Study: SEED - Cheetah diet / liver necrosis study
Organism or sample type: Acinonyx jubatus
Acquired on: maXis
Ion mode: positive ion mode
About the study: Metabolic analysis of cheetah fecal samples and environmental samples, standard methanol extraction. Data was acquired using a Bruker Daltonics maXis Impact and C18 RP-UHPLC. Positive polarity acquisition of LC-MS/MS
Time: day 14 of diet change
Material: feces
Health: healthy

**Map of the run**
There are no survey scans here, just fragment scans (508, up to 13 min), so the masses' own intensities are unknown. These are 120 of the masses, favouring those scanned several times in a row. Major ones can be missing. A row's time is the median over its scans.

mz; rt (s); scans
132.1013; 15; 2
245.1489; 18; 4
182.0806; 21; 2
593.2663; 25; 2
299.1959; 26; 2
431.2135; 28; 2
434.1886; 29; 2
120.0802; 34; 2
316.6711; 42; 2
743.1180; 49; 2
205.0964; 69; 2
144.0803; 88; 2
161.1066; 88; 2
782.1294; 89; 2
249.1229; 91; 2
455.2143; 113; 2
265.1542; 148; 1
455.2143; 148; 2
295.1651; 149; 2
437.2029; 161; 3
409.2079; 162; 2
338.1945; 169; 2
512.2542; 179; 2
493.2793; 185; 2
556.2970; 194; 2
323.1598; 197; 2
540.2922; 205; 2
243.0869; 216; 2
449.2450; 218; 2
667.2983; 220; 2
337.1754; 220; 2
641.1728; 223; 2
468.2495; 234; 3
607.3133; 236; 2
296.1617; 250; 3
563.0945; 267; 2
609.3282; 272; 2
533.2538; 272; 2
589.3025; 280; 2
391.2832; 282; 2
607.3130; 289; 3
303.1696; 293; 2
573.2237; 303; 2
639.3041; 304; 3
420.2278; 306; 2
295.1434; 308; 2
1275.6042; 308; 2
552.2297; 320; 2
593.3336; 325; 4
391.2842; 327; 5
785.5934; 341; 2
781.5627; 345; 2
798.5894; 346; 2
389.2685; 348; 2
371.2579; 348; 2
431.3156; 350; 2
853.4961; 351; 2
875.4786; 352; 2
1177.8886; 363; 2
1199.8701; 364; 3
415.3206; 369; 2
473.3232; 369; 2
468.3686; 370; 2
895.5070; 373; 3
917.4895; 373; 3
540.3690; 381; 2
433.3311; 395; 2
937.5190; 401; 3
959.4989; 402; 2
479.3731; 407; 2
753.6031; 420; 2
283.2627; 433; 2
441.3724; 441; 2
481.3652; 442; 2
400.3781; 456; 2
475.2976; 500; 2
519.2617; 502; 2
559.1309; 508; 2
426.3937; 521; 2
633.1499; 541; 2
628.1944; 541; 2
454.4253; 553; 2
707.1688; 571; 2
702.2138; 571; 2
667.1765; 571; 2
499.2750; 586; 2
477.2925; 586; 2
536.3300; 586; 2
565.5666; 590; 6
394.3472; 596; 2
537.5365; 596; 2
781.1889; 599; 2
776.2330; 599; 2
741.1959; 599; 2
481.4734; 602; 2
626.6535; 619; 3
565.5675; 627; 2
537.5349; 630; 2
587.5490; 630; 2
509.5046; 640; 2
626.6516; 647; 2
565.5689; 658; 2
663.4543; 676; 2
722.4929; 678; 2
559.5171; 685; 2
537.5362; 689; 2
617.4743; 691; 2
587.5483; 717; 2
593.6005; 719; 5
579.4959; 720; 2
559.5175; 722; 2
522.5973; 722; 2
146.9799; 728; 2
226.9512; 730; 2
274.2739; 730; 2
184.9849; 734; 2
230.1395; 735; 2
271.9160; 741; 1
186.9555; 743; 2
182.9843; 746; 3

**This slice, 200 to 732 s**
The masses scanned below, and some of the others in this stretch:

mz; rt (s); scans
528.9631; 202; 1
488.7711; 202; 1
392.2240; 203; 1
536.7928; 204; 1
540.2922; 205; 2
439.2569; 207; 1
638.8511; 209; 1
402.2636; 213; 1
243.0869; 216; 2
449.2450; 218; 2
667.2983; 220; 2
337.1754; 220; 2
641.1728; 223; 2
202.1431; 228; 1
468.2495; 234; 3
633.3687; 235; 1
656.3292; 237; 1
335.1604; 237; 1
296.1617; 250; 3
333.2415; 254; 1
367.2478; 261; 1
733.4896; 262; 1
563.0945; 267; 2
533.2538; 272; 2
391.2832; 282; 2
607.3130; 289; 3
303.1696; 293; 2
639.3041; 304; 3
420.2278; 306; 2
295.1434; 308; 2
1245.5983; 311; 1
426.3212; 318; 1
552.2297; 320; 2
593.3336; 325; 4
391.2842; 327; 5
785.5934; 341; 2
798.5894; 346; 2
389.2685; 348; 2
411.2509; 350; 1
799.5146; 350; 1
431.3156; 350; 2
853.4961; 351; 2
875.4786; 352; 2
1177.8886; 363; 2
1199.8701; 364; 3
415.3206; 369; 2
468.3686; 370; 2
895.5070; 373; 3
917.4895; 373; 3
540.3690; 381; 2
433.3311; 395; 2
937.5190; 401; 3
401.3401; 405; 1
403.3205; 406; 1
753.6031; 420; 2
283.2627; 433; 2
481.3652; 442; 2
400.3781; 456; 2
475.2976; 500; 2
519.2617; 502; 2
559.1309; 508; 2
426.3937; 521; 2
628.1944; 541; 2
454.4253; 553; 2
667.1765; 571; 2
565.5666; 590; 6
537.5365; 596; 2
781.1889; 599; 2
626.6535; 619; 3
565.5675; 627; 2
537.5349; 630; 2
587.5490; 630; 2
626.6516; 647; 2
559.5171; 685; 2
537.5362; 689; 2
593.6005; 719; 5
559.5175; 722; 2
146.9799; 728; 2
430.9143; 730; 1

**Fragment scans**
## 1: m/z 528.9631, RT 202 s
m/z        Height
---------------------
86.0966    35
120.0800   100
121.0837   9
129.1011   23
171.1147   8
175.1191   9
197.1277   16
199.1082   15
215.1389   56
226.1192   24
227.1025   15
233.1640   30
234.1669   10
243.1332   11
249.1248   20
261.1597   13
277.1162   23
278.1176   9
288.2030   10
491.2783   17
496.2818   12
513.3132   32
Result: Fragments with one fitting formula: 120.0800 C8H10N+, 86.0966 C5H12N+.

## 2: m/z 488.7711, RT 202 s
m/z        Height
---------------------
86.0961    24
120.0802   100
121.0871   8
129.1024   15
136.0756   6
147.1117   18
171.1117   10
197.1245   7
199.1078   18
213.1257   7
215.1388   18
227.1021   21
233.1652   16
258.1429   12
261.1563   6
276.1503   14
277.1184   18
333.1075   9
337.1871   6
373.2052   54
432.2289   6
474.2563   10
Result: Fragments with one fitting formula: 147.1117 C6H15N2O2+, 120.0802 C8H10N+, 86.0961 C5H12N+.

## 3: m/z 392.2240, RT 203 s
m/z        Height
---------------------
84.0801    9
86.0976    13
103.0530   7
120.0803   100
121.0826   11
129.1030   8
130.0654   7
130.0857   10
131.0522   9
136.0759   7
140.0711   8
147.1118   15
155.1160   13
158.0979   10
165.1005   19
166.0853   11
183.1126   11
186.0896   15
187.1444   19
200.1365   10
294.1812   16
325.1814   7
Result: Fragments with one fitting formula: 147.1118 C6H15N2O2+, 140.0711 C7H10NO2+, 136.0759 C8H10NO+, 130.0654 C9H8N+, 129.1030 C6H13N2O+, 120.0803 C8H10N+, 84.0801 C5H10N+.

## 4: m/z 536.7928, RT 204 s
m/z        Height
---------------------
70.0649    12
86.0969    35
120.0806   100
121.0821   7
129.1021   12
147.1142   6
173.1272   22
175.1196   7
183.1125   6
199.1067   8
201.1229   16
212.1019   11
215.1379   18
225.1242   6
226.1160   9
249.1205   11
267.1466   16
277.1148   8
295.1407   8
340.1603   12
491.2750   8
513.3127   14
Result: Fragments with one fitting formula: 120.0806 C8H10N+, 86.0969 C5H12N+, 70.0649 C4H8N+.

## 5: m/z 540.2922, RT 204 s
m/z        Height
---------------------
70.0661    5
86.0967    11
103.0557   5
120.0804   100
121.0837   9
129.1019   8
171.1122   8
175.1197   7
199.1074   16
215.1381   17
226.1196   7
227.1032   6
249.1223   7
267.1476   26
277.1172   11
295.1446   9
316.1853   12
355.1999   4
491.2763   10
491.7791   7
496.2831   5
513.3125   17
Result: Fragments with one fitting formula: 120.0804 C8H10N+, 86.0967 C5H12N+, 70.0661 C4H8N+.

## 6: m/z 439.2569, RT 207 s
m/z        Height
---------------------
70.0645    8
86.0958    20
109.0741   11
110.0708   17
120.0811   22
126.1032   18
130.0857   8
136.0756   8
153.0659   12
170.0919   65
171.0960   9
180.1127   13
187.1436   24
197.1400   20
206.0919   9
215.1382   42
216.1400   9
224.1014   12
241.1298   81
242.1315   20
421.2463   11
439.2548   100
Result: Likely formula C21H34N4O6 ([M+H]+, ion C21H35N4O6+). (p = 0.90).
Fragment ions: m/z 70.0645 C4H8N+; m/z 86.0958 C5H12N+; m/z 110.0708 C5H8N3+; m/z 120.0811 C8H10N+; m/z 126.1032 C6H12N3+; m/z 130.0857 C6H12NO2+; m/z 136.0756 C8H10NO+; m/z 153.0659 C7H9N2O2+; m/z 170.0919 C7H12N3O2+; m/z 180.1127 C9H14N3O+; m/z 187.1436 C9H19N2O2+; m/z 197.1400 C9H17N4O+; m/z 206.0919 C10H12N3O2+; m/z 215.1382 C10H19N2O3+; m/z 224.1014 C10H14N3O3+; m/z 241.1298 C10H17N4O3+; m/z 421.2463 C21H33N4O5+; m/z 439.2548 C21H35N4O6+ precursor

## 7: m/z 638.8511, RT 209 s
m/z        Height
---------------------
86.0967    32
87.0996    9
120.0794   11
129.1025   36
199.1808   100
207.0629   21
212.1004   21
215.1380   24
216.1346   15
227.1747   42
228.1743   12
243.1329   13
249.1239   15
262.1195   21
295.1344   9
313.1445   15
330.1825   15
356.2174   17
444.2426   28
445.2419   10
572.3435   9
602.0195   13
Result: Fragments with one fitting formula: 129.1025 C6H13N2O+, 86.0967 C5H12N+.

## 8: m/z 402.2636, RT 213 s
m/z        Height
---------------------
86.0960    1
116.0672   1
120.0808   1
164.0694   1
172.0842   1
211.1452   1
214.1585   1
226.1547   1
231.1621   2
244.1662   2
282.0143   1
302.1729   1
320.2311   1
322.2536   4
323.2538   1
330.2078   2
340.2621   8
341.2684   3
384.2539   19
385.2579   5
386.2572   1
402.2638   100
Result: Likely formula C24H35NO4 ([M+H]+, ion C24H36NO4+). (p = 0.86).
Fragment ions: m/z 120.0808 C8H10N+; m/z 164.0694 C9H10NO2+; m/z 302.1729 C18H24NO3+; m/z 322.2536 C23H32N+; m/z 330.2078 C20H28NO3+; m/z 340.2621 C23H34NO+; m/z 384.2539 C24H34NO3+; m/z 402.2638 C24H36NO4+ precursor

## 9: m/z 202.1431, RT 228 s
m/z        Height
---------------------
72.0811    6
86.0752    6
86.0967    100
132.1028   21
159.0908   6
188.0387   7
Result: Likely formula C10H19NO3 ([M+H]+, ion C10H20NO3+). (p = 0.96). Likely class: Carboxylic acids and derivatives.
Fragment ions: m/z 72.0811 C4H10N+; m/z 86.0967 C5H12N+; m/z 132.1028 C6H14NO2+

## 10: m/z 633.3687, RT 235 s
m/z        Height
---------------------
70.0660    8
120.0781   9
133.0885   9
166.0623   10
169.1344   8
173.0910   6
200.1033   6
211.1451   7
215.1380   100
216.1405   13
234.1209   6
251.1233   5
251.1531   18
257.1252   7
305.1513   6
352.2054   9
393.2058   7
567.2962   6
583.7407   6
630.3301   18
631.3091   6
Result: Fragments with one fitting formula: 169.1344 C9H17N2O+, 70.0660 C4H8N+.

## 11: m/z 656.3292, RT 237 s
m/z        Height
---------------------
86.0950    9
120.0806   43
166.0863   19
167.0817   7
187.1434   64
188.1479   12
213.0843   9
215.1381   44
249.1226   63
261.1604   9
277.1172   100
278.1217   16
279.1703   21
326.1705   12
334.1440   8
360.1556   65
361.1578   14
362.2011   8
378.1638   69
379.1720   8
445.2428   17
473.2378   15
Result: Likely formula C33H45N5O9 ([M+H]+, ion C33H46N5O9+). (p = 0.98). Likely class: Carboxylic acids and derivatives.
Fragment ions: m/z 86.0950 C5H12N+; m/z 120.0806 C8H10N+; m/z 166.0863 C9H12NO2+; m/z 167.0817 C8H11N2O2+; m/z 187.1434 C9H19N2O2+; m/z 215.1381 C10H19N2O3+; m/z 249.1226 C13H17N2O3+; m/z 261.1604 C15H21N2O2+; m/z 277.1172 C14H17N2O4+; m/z 279.1703 C15H23N2O3+; m/z 326.1705 C15H24N3O5+; m/z 334.1440 C21H20NO3+; m/z 360.1556 C18H22N3O5+; m/z 362.2011 C14H28N5O6+; m/z 473.2378 C24H33N4O6+
Candidates for C33H45N5O9 [M+H]+, with the chance of each: CCC(C)C(NC(=O)C(NC(=O)C(CCC(=O)O)NC(=O)C(N)Cc1ccccc1)C(C)O)C(=O)NC(Cc1ccccc1)C(=O)O (in silico) 0.12; CC(C)CC(NC(=O)C(NC(=O)C(CCC(=O)O)NC(=O)C(N)Cc1ccccc1)C(C)O)C(=O)NC(Cc1ccccc1)C(=O)O (in silico) 0.07; other 0.81

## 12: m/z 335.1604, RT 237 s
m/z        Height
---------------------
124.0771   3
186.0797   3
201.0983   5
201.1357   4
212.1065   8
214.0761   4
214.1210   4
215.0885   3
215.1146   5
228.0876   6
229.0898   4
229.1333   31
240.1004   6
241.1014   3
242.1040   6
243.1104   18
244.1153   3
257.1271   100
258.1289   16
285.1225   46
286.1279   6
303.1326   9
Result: Likely formula C17H22N2O5 ([M+H]+, ion C17H23N2O5+). (p = 0.94).
Fragment ions: m/z 212.1065 C14H14NO+; m/z 214.1210 C14H16NO+; m/z 228.0876 C10H14NO5+; m/z 229.1333 C14H17N2O+; m/z 240.1004 C15H14NO2+; m/z 243.1104 C11H17NO5+•; m/z 257.1271 C15H17N2O2+; m/z 285.1225 C16H17N2O3+; m/z 303.1326 C16H19N2O4+

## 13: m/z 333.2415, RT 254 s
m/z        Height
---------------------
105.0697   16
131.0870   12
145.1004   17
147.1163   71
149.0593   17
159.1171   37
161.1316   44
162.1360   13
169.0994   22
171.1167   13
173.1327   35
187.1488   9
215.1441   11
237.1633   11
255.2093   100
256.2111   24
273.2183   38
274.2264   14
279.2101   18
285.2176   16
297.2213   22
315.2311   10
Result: Ion formula C21H33O3+; adduct and structure open. (p = 1.00). Likely class: Steroids and steroid derivatives.
Fragment ions: m/z 105.0697 C8H9+; m/z 145.1004 C11H13+; m/z 147.1163 C11H15+; m/z 149.0593 C9H9O2+; m/z 159.1171 C12H15+; m/z 161.1316 C12H17+; m/z 171.1167 C13H15+; m/z 173.1327 C13H17+; m/z 187.1488 C14H19+; m/z 215.1441 C15H19O+; m/z 237.1633 C18H21+; m/z 255.2093 C19H27+; m/z 279.2101 C21H27+; m/z 297.2213 C21H29O+; m/z 315.2311 C21H31O2+
Candidates for C21H32O3 [M+H]+, with the chance of each: 17alpha-hydroxypregnenolone, CC(=O)C1(O)CCC2C3CC=C4CC(O)CCC4(C)C3CCC21C 0.24; CC(=O)C12OC1CC1C3CCC4CC(O)CCC4(C)C3CCC12C 0.08; Epiandrosterone acetate, CC(=O)OC1CCC2(C)C(CCC3C4CCC(=O)C4(C)CCC32)C1 0.07; Dihydrotestosterone acetate, CC(=O)OC1CCC2C3CCC4CC(=O)CCC4(C)C3CCC12C 0.05; CC(=O)OC1CCC2C3CCC4CC(=O)CCC4C3(C)CCC12C 0.05; other 0.51

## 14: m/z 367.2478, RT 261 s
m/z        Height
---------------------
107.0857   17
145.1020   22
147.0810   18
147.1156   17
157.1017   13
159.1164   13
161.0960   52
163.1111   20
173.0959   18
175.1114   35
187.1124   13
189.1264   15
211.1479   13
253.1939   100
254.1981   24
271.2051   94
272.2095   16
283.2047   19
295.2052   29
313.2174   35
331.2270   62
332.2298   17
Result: [M+H]+ of C21H34O5; best candidate, uncertain: Cortolone, CC12CCC(O)CC1CCC1C2C(=O)CC2(C)C1CCC2(O)C(O)CO. (p = 0.56). Likely class: Steroids and steroid derivatives.
Fragment ions: m/z 107.0857 C8H11+; m/z 145.1020 C11H13+; m/z 147.0810 C10H11O+; m/z 147.1156 C11H15+; m/z 157.1017 C12H13+; m/z 159.1164 C12H15+; m/z 161.0960 C11H13O+; m/z 163.1111 C11H15O+; m/z 173.0959 C12H13O+; m/z 175.1114 C12H15O+; m/z 187.1124 C13H15O+; m/z 189.1264 C13H17O+; m/z 253.1939 C19H25+; m/z 271.2051 C19H27O+; m/z 283.2047 C20H27O+; m/z 295.2052 C21H27O+; m/z 313.2174 C21H29O2+; m/z 331.2270 C21H31O3+
Candidates for C21H34O5 [M+H]+, with the chance of each: Cortolone, CC12CCC(O)CC1CCC1C2C(=O)CC2(C)C1CCC2(O)C(O)CO 0.56; other 0.44

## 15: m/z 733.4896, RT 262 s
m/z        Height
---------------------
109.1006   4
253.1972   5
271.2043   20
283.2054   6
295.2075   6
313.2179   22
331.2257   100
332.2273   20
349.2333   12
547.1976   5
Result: Comes out with scan 14, and together they fit one molecule, C21H34O5, as [M+H]+ there and [2M+H]+ here. The ion is then C42H69O10+.
Fragment ions: m/z 109.1006 C8H13+; m/z 271.2043 C19H27O+; m/z 283.2054 C20H27O+; m/z 331.2257 C21H31O3+

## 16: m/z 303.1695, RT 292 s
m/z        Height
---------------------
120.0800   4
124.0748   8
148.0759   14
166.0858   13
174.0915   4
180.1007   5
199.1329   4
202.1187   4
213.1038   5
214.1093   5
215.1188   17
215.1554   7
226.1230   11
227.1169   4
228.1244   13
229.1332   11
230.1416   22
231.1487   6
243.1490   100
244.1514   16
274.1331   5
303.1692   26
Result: Ion formula C17H23N2O3+; adduct and structure open. (p = 1.00). Likely class: Tetrapyrroles and derivatives.
Fragment ions: m/z 124.0748 C7H10NO+; m/z 148.0759 C9H10NO+; m/z 166.0858 C9H12NO2+; m/z 174.0915 C11H12NO+; m/z 180.1007 C10H14NO2+; m/z 215.1188 C13H15N2O+; m/z 226.1230 C15H16NO+; m/z 227.1169 C14H15N2O+; m/z 228.1244 C14H16N2O+•; m/z 229.1332 C14H17N2O+; m/z 230.1416 C14H18N2O+•; m/z 231.1487 C14H19N2O+; m/z 243.1490 C15H19N2O+; m/z 303.1692 C17H23N2O3+ precursor

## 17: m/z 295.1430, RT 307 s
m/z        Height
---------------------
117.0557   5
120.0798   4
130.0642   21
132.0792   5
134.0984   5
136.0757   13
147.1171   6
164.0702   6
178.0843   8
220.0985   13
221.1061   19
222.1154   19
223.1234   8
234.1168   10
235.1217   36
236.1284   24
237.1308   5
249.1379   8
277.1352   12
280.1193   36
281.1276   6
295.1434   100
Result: Ion formula C18H19N2O2+; adduct and structure open. (p = 0.99). Likely class: Indoles and derivatives.
Fragment ions: m/z 120.0798 C8H10N+; m/z 130.0642 C9H8N+; m/z 136.0757 C8H10NO+; m/z 147.1171 C11H15+; m/z 164.0702 C9H10NO2+; m/z 220.0985 C15H12N2+•; m/z 221.1061 C15H13N2+; m/z 222.1154 C15H14N2+•; m/z 223.1234 C15H15N2+; m/z 235.1217 C16H15N2+; m/z 249.1379 C17H17N2+; m/z 280.1193 C17H16N2O2+•; m/z 281.1276 C17H17N2O2+; m/z 295.1434 C18H19N2O2+ precursor

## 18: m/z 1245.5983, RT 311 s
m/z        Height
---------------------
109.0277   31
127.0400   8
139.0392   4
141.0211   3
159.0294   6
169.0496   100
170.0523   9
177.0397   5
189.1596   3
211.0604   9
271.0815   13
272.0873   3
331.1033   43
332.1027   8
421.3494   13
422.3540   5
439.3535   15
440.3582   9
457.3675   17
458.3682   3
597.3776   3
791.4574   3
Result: [M+H]+ of C60H92O27; a weak lead is Soyasaponin Ah, CC(=O)OCC1OC(OC2C(O)COC(OC3C(O)C(C)(C)CC4C5=CCC6C7(C)CCC(OC8OC(C(=O)O)C(O)C(O)C8OC8OCC(O)C(O)C8O)C(C)(CO)C7CCC6(C)C5(C)CCC43C)C2O)C(OC(C)=O)C(OC(C)=O)C1OC(C)=O or something close to it. (p = 0.69). Likely class: Prenol lipids.
Fragment ions: m/z 109.0277 C6H5O2+; m/z 159.0294 C6H7O5+; m/z 169.0496 C8H9O4+; m/z 177.0397 C6H9O6+; m/z 211.0604 C10H11O5+; m/z 271.0815 C12H15O7+; m/z 331.1033 C14H19O9+; m/z 421.3494 C23H49O6+; m/z 439.3535 C30H47O2+; m/z 457.3675 C30H49O3+

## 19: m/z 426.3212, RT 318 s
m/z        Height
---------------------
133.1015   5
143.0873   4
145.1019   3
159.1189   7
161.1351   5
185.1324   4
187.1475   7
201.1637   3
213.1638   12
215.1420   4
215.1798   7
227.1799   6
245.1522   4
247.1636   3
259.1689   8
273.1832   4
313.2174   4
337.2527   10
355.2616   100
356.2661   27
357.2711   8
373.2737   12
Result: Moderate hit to cholic acid, CC(CCC(=O)O)C1CCC2C3C(O)CC4CC(O)CCC4(C)C3CC(O)C12C; C24H40O5 as [M+NH4]+. The formula is firmer than the structure. Compound class: Lipids and lipid-like molecules / Steroids and steroid derivatives.
Fragment ions: m/z 133.1015 C10H13+; m/z 145.1019 C11H13+; m/z 185.1324 C14H17+; m/z 187.1475 C14H19+; m/z 201.1637 C15H21+; m/z 213.1638 C16H21+; m/z 215.1798 C16H23+; m/z 227.1799 C17H23+; m/z 313.2174 C21H29O2+; m/z 337.2527 C24H33O+; m/z 355.2616 C24H35O2+; m/z 373.2737 C24H37O3+

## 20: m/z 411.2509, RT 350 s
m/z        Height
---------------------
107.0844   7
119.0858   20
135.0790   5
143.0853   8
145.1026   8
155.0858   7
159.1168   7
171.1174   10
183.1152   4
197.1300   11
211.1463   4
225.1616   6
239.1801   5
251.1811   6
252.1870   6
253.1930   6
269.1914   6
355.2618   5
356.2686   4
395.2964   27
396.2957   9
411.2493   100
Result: Likely formula C24H36O4 ([M+Na]+, ion C24H36NaO4+). (p = 0.80). Likely class: Steroids and steroid derivatives. A better scan would help confirm this.
Fragment ions: m/z 107.0844 C8H11+; m/z 119.0858 C9H11+; m/z 135.0790 C9H11O+; m/z 143.0853 C11H11+; m/z 155.0858 C12H11+; m/z 159.1168 C12H15+; m/z 171.1174 C13H15+; m/z 239.1801 C18H23+; m/z 252.1870 C19H24+•; m/z 411.2493 C24H36NaO4+ precursor
Candidates for C24H36O4 [M+Na]+, with the chance of each: 3,12-Diketocholanic acid, CC(CCC(=O)O)C1CCC2C3CCC4CC(=O)CCC4(C)C3CC(=O)C12C 0.32; 7alpha-hydroxy-3-oxochol-4-en-24-oate, CC(CCC(=O)O)C1CCC2C3C(O)CC4=CC(=O)CCC4(C)C3CCC12C 0.13; 3,6-Diketocholanic acid, CC(CCC(=O)O)C1CCC2C3CC(=O)C4CC(=O)CCC4(C)C3CCC12C 0.07; CC(CCC(=O)O)C1CC(=O)C2=C3CCC4CC(O)CCC4(C)C3CCC21C 0.04; other 0.44

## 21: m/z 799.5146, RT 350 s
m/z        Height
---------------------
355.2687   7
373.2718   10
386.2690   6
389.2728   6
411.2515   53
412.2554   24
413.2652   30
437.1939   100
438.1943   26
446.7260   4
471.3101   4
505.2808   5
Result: Appears at about the same time as scan 20, and together they fit one molecule, C24H36O4, as [M+Na]+ there and [2M+Na]+ here. That would make the ion C48H72NaO8+.
Fragment ions: m/z 505.2808 C28H41O8+

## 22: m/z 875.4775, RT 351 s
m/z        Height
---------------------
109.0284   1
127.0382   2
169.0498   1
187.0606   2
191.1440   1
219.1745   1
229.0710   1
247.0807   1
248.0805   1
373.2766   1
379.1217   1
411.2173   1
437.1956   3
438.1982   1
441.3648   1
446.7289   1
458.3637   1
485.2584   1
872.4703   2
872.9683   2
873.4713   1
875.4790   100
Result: Likely formula C45H72O15 ([M+Na]+, ion C45H72NaO15+). This ion alone may not settle the call. (p = 0.87).
Fragment ions: m/z 109.0284 C6H5O2+; m/z 127.0382 C6H7O3+; m/z 169.0498 C8H9O4+; m/z 187.0606 C8H11O5+; m/z 191.1440 C13H19O+; m/z 219.1745 C15H23O+; m/z 229.0710 C10H13O6+; m/z 247.0807 C10H15O7+; m/z 248.0805 C15H13NaO2+•; m/z 411.2173 C25H31O5+; m/z 485.2584 C21H41O12+; m/z 875.4790 C45H72NaO15+ precursor

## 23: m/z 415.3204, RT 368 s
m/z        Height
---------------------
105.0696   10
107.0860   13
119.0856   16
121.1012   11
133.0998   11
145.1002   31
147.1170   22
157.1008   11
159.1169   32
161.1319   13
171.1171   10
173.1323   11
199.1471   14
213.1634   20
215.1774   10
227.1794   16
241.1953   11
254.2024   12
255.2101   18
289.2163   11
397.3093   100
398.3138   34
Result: Ion formula C27H43O3+; adduct and structure open. (p = 1.00). Likely class: Steroids and steroid derivatives.
Fragment ions: m/z 105.0696 C8H9+; m/z 107.0860 C8H11+; m/z 119.0856 C9H11+; m/z 121.1012 C9H13+; m/z 133.0998 C10H13+; m/z 145.1002 C11H13+; m/z 147.1170 C11H15+; m/z 157.1008 C12H13+; m/z 159.1169 C12H15+; m/z 161.1319 C12H17+; m/z 171.1171 C13H15+; m/z 173.1323 C13H17+; m/z 199.1471 C15H19+; m/z 213.1634 C16H21+; m/z 215.1774 C16H23+; m/z 227.1794 C17H23+; m/z 241.1953 C18H25+; m/z 254.2024 C19H26+•; m/z 255.2101 C19H27+; m/z 289.2163 C19H29O2+; m/z 397.3093 C27H41O2+

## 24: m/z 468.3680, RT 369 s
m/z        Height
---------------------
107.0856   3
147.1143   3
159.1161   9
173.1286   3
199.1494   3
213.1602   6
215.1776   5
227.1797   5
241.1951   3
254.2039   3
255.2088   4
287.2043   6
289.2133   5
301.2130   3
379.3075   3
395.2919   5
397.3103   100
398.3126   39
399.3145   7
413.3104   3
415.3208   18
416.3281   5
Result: [M+NH4]+ of C27H46O5, probably trihydroxycholestanoic acid, CC(CCCC(C)C1CCC2C3C(O)CC4CC(O)CCC4(C)C3CC(O)C12C)C(=O)O. (p = 0.75). Likely class: Steroids and steroid derivatives.
Fragment ions: m/z 159.1161 C12H15+; m/z 215.1776 C16H23+; m/z 227.1797 C17H23+; m/z 397.3103 C27H41O2+; m/z 415.3208 C27H43O3+
Candidates for C27H46O5 [M+NH4]+, with the chance of each: trihydroxycholestanoic acid, CC(CCCC(C)C1CCC2C3C(O)CC4CC(O)CCC4(C)C3CC(O)C12C)C(=O)O 0.75; CC(CCCC(C)C1CC(O)C2C3C(O)CC4CC(O)CCC4(C)C3CCC12C)C(=O)O 0.03; other 0.22

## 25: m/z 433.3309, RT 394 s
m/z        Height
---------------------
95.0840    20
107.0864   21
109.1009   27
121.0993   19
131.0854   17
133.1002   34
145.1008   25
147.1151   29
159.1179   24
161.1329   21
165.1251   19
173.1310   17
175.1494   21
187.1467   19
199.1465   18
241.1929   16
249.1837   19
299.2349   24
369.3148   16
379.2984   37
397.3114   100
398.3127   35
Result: Ion formula C27H45O4+; adduct and structure open. (p = 1.00). Likely class: Steroids and steroid derivatives.
Fragment ions: m/z 107.0864 C8H11+; m/z 109.1009 C8H13+; m/z 131.0854 C10H11+; m/z 133.1002 C10H13+; m/z 145.1008 C11H13+; m/z 161.1329 C12H17+; m/z 173.1310 C13H17+; m/z 187.1467 C14H19+; m/z 199.1465 C15H19+; m/z 241.1929 C18H25+; m/z 249.1837 C16H25O2+; m/z 299.2349 C21H31O+; m/z 369.3148 C26H41O+; m/z 379.2984 C27H39O+; m/z 397.3114 C27H41O2+
Candidates, with the chance of each: 1beta,3alpha,7alpha-trihydroxy-5beta-cholestan-26-oic acid, CC(CCCC(C)C1CCC2C3C(O)CC4CC(O)CC(O)C4(C)C3CCC12C)C(=O)O as [M+H-H2O]+ 0.10; 3beta,4beta-dihydroxycholest-5-en-26-oate, CC(CCCC(C)C1CCC2C3CC=C4C(O)C(O)CCC4(C)C3CCC12C)C(=O)O as [M+H]+ 0.07; 3beta,7alpha-Dihydroxy-5-cholestenoate, CC(CCCC(C)C1CCC2C3C(O)C=C4CC(O)CCC4(C)C3CCC12C)C(=O)O as [M+H]+ 0.04; other 0.79

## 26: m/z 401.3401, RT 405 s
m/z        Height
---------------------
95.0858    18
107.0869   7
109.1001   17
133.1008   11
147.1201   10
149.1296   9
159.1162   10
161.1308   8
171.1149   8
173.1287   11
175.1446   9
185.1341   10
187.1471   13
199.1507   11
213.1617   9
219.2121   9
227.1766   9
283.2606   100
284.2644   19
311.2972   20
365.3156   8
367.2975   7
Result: Best ion formula, uncertain: C27H45O2+. A better scan would help confirm this. (p = 0.81).
Fragment ions: m/z 95.0858 C7H11+; m/z 109.1001 C8H13+; m/z 133.1008 C10H13+; m/z 159.1162 C12H15+; m/z 187.1471 C14H19+; m/z 283.2606 C18H35O2+; m/z 367.2975 C26H39O+
Candidates for C27H44O2 [M+H]+, with the chance of each: alfacalcidol, C=C1C(=CC=C2CCCC3(C)C2CCC3C(C)CCCC(C)C)CC(O)CC1O 0.08; CC(=O)OC1CCC2(C)C(=CCC3C2CCC2(C)C(C(C)CC(C)C)CCC32)C1 0.03; other 0.89

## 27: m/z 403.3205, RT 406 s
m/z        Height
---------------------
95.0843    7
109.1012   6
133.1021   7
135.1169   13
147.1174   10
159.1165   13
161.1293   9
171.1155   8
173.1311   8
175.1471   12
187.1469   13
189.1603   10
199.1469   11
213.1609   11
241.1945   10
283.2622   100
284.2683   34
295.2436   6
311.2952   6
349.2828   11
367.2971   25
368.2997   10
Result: Best ion formula, uncertain: C26H43O3+. (p = 0.62).
Fragment ions: m/z 95.0843 C7H11+; m/z 109.1012 C8H13+; m/z 133.1021 C10H13+; m/z 135.1169 C10H15+; m/z 147.1174 C11H15+; m/z 159.1165 C12H15+; m/z 171.1155 C13H15+; m/z 173.1311 C13H17+; m/z 175.1471 C13H19+; m/z 187.1469 C14H19+; m/z 199.1469 C15H19+; m/z 241.1945 C18H25+; m/z 283.2622 C18H35O2+; m/z 311.2952 C20H39O2+; m/z 367.2971 C26H39O+

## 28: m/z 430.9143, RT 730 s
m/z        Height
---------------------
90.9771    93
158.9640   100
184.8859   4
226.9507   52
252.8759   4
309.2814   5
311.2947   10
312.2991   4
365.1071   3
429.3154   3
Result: Reads as salt cluster ion. (p = 0.84)

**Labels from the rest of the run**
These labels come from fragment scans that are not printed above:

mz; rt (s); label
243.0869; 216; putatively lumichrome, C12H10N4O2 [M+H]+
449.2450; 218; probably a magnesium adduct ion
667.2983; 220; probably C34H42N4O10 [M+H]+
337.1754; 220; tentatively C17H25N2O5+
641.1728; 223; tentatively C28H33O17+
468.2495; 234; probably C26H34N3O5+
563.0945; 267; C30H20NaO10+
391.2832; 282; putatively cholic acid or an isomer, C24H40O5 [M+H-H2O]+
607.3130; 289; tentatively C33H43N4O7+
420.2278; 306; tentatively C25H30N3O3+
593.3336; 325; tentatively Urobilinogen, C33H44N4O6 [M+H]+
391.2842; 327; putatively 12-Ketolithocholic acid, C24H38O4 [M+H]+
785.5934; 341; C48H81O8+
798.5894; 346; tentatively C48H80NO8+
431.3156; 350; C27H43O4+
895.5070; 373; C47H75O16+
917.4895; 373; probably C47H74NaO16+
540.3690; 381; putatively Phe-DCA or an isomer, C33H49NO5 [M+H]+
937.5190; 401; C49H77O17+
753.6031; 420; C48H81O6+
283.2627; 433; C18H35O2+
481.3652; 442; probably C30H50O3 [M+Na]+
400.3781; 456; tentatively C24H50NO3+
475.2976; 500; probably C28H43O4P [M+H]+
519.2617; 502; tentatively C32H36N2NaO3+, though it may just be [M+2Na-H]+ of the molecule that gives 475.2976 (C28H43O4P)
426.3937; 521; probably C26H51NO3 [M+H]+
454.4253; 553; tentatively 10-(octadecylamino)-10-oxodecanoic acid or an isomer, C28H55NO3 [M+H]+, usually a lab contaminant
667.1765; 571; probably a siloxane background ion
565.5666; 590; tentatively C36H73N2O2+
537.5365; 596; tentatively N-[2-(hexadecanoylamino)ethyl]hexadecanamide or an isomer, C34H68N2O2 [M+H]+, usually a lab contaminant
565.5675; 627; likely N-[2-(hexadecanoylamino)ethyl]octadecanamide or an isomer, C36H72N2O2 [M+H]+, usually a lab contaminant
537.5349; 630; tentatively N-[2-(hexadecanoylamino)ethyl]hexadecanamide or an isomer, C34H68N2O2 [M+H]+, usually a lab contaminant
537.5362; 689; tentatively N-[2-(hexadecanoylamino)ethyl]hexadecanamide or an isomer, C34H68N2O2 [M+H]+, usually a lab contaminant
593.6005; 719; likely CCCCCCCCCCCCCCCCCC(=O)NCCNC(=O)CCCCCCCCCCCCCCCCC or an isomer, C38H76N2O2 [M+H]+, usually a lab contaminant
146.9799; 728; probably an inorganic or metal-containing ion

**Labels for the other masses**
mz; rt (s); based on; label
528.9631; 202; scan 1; no label
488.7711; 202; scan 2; no label
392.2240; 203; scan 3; no label
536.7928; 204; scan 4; no label
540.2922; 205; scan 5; no label
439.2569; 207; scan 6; probably C21H34N4O6 [M+H]+
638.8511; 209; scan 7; no label
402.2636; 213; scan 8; probably C24H35NO4 [M+H]+
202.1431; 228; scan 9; probably C10H19NO3 [M+H]+
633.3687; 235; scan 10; no label
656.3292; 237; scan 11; probably C33H45N5O9 [M+H]+
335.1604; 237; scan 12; probably C17H22N2O5 [M+H]+
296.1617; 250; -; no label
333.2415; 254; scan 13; C21H33O3+
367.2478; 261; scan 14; tentatively Cortolone, C21H34O5 [M+H]+
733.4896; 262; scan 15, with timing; probably [2M+H]+ of the molecule that gives 367.2478 (tentatively Cortolone)
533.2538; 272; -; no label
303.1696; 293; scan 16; C17H23N2O3+
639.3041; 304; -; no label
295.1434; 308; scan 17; C18H19N2O2+
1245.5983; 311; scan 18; tentatively Soyasaponin Ah or an isomer, C60H92O27 [M+H]+
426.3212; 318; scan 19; tentatively cholic acid or an isomer, C24H40O5 [M+NH4]+
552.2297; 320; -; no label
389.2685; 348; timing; probably [M+H]+ of the molecule that gives 411.2509 (C24H36O4)
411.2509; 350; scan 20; probably C24H36O4 [M+Na]+
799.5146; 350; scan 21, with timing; probably [2M+Na]+ of the molecule that gives 411.2509 (C24H36O4)
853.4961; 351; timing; probably [M+H]+ of the molecule that gives 875.4786 (C45H72O15)
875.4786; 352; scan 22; probably C45H72O15 [M+Na]+
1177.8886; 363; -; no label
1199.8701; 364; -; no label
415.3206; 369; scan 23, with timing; probably [M+H-2H2O]+ of the molecule that gives 468.3686 (likely trihydroxycholestanoic acid)
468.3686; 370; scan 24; likely trihydroxycholestanoic acid, C27H46O5 [M+NH4]+
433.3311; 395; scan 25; C27H45O4+
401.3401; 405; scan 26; tentatively C27H45O2+
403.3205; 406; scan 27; tentatively C26H43O3+
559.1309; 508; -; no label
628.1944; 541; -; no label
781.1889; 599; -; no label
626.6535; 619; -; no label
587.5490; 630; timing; probably [M+Na]+ of the molecule that gives 565.5675 (likely N-[2-(hexadecanoylamino)ethyl]octadecanamide or an isomer), usually a lab contaminant
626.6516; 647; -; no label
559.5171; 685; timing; probably [M+Na]+ of the molecule that gives 537.5362 (tentatively N-[2-(hexadecanoylamino)ethyl]hexadecanamide or an isomer), usually a lab contaminant
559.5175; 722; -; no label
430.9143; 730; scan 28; probably a salt cluster ion

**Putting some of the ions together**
- At 261 s, 2 masses probably come from one molecule, tentatively Cortolone (C21H34O5): 367.2478 [M+H]+ and 733.4896 [2M+H]+.
- At 350 s, 3 masses probably come from one molecule, C24H36O4: 411.2509 [M+Na]+, 389.2685 [M+H]+ and 799.5146 [2M+Na]+.
- At 352 s, 2 masses probably come from one molecule, C45H72O15: 875.4786 [M+Na]+ and 853.4961 [M+H]+.
- At 370 s, 2 masses probably come from one molecule, likely trihydroxycholestanoic acid (C27H46O5): 468.3686 [M+NH4]+ and 415.3206 [M+H-2H2O]+.
- At 627 s, 2 masses probably come from one molecule, likely N-[2-(hexadecanoylamino)ethyl]octadecanamide or an isomer (C36H72N2O2), usually a lab contaminant: 565.5675 [M+H]+ and 587.5490 [M+Na]+.
- At 689 s, 2 masses probably come from one molecule, tentatively N-[2-(hexadecanoylamino)ethyl]hexadecanamide or an isomer (C34H68N2O2), usually a lab contaminant: 537.5362 [M+H]+ and 559.5171 [M+Na]+.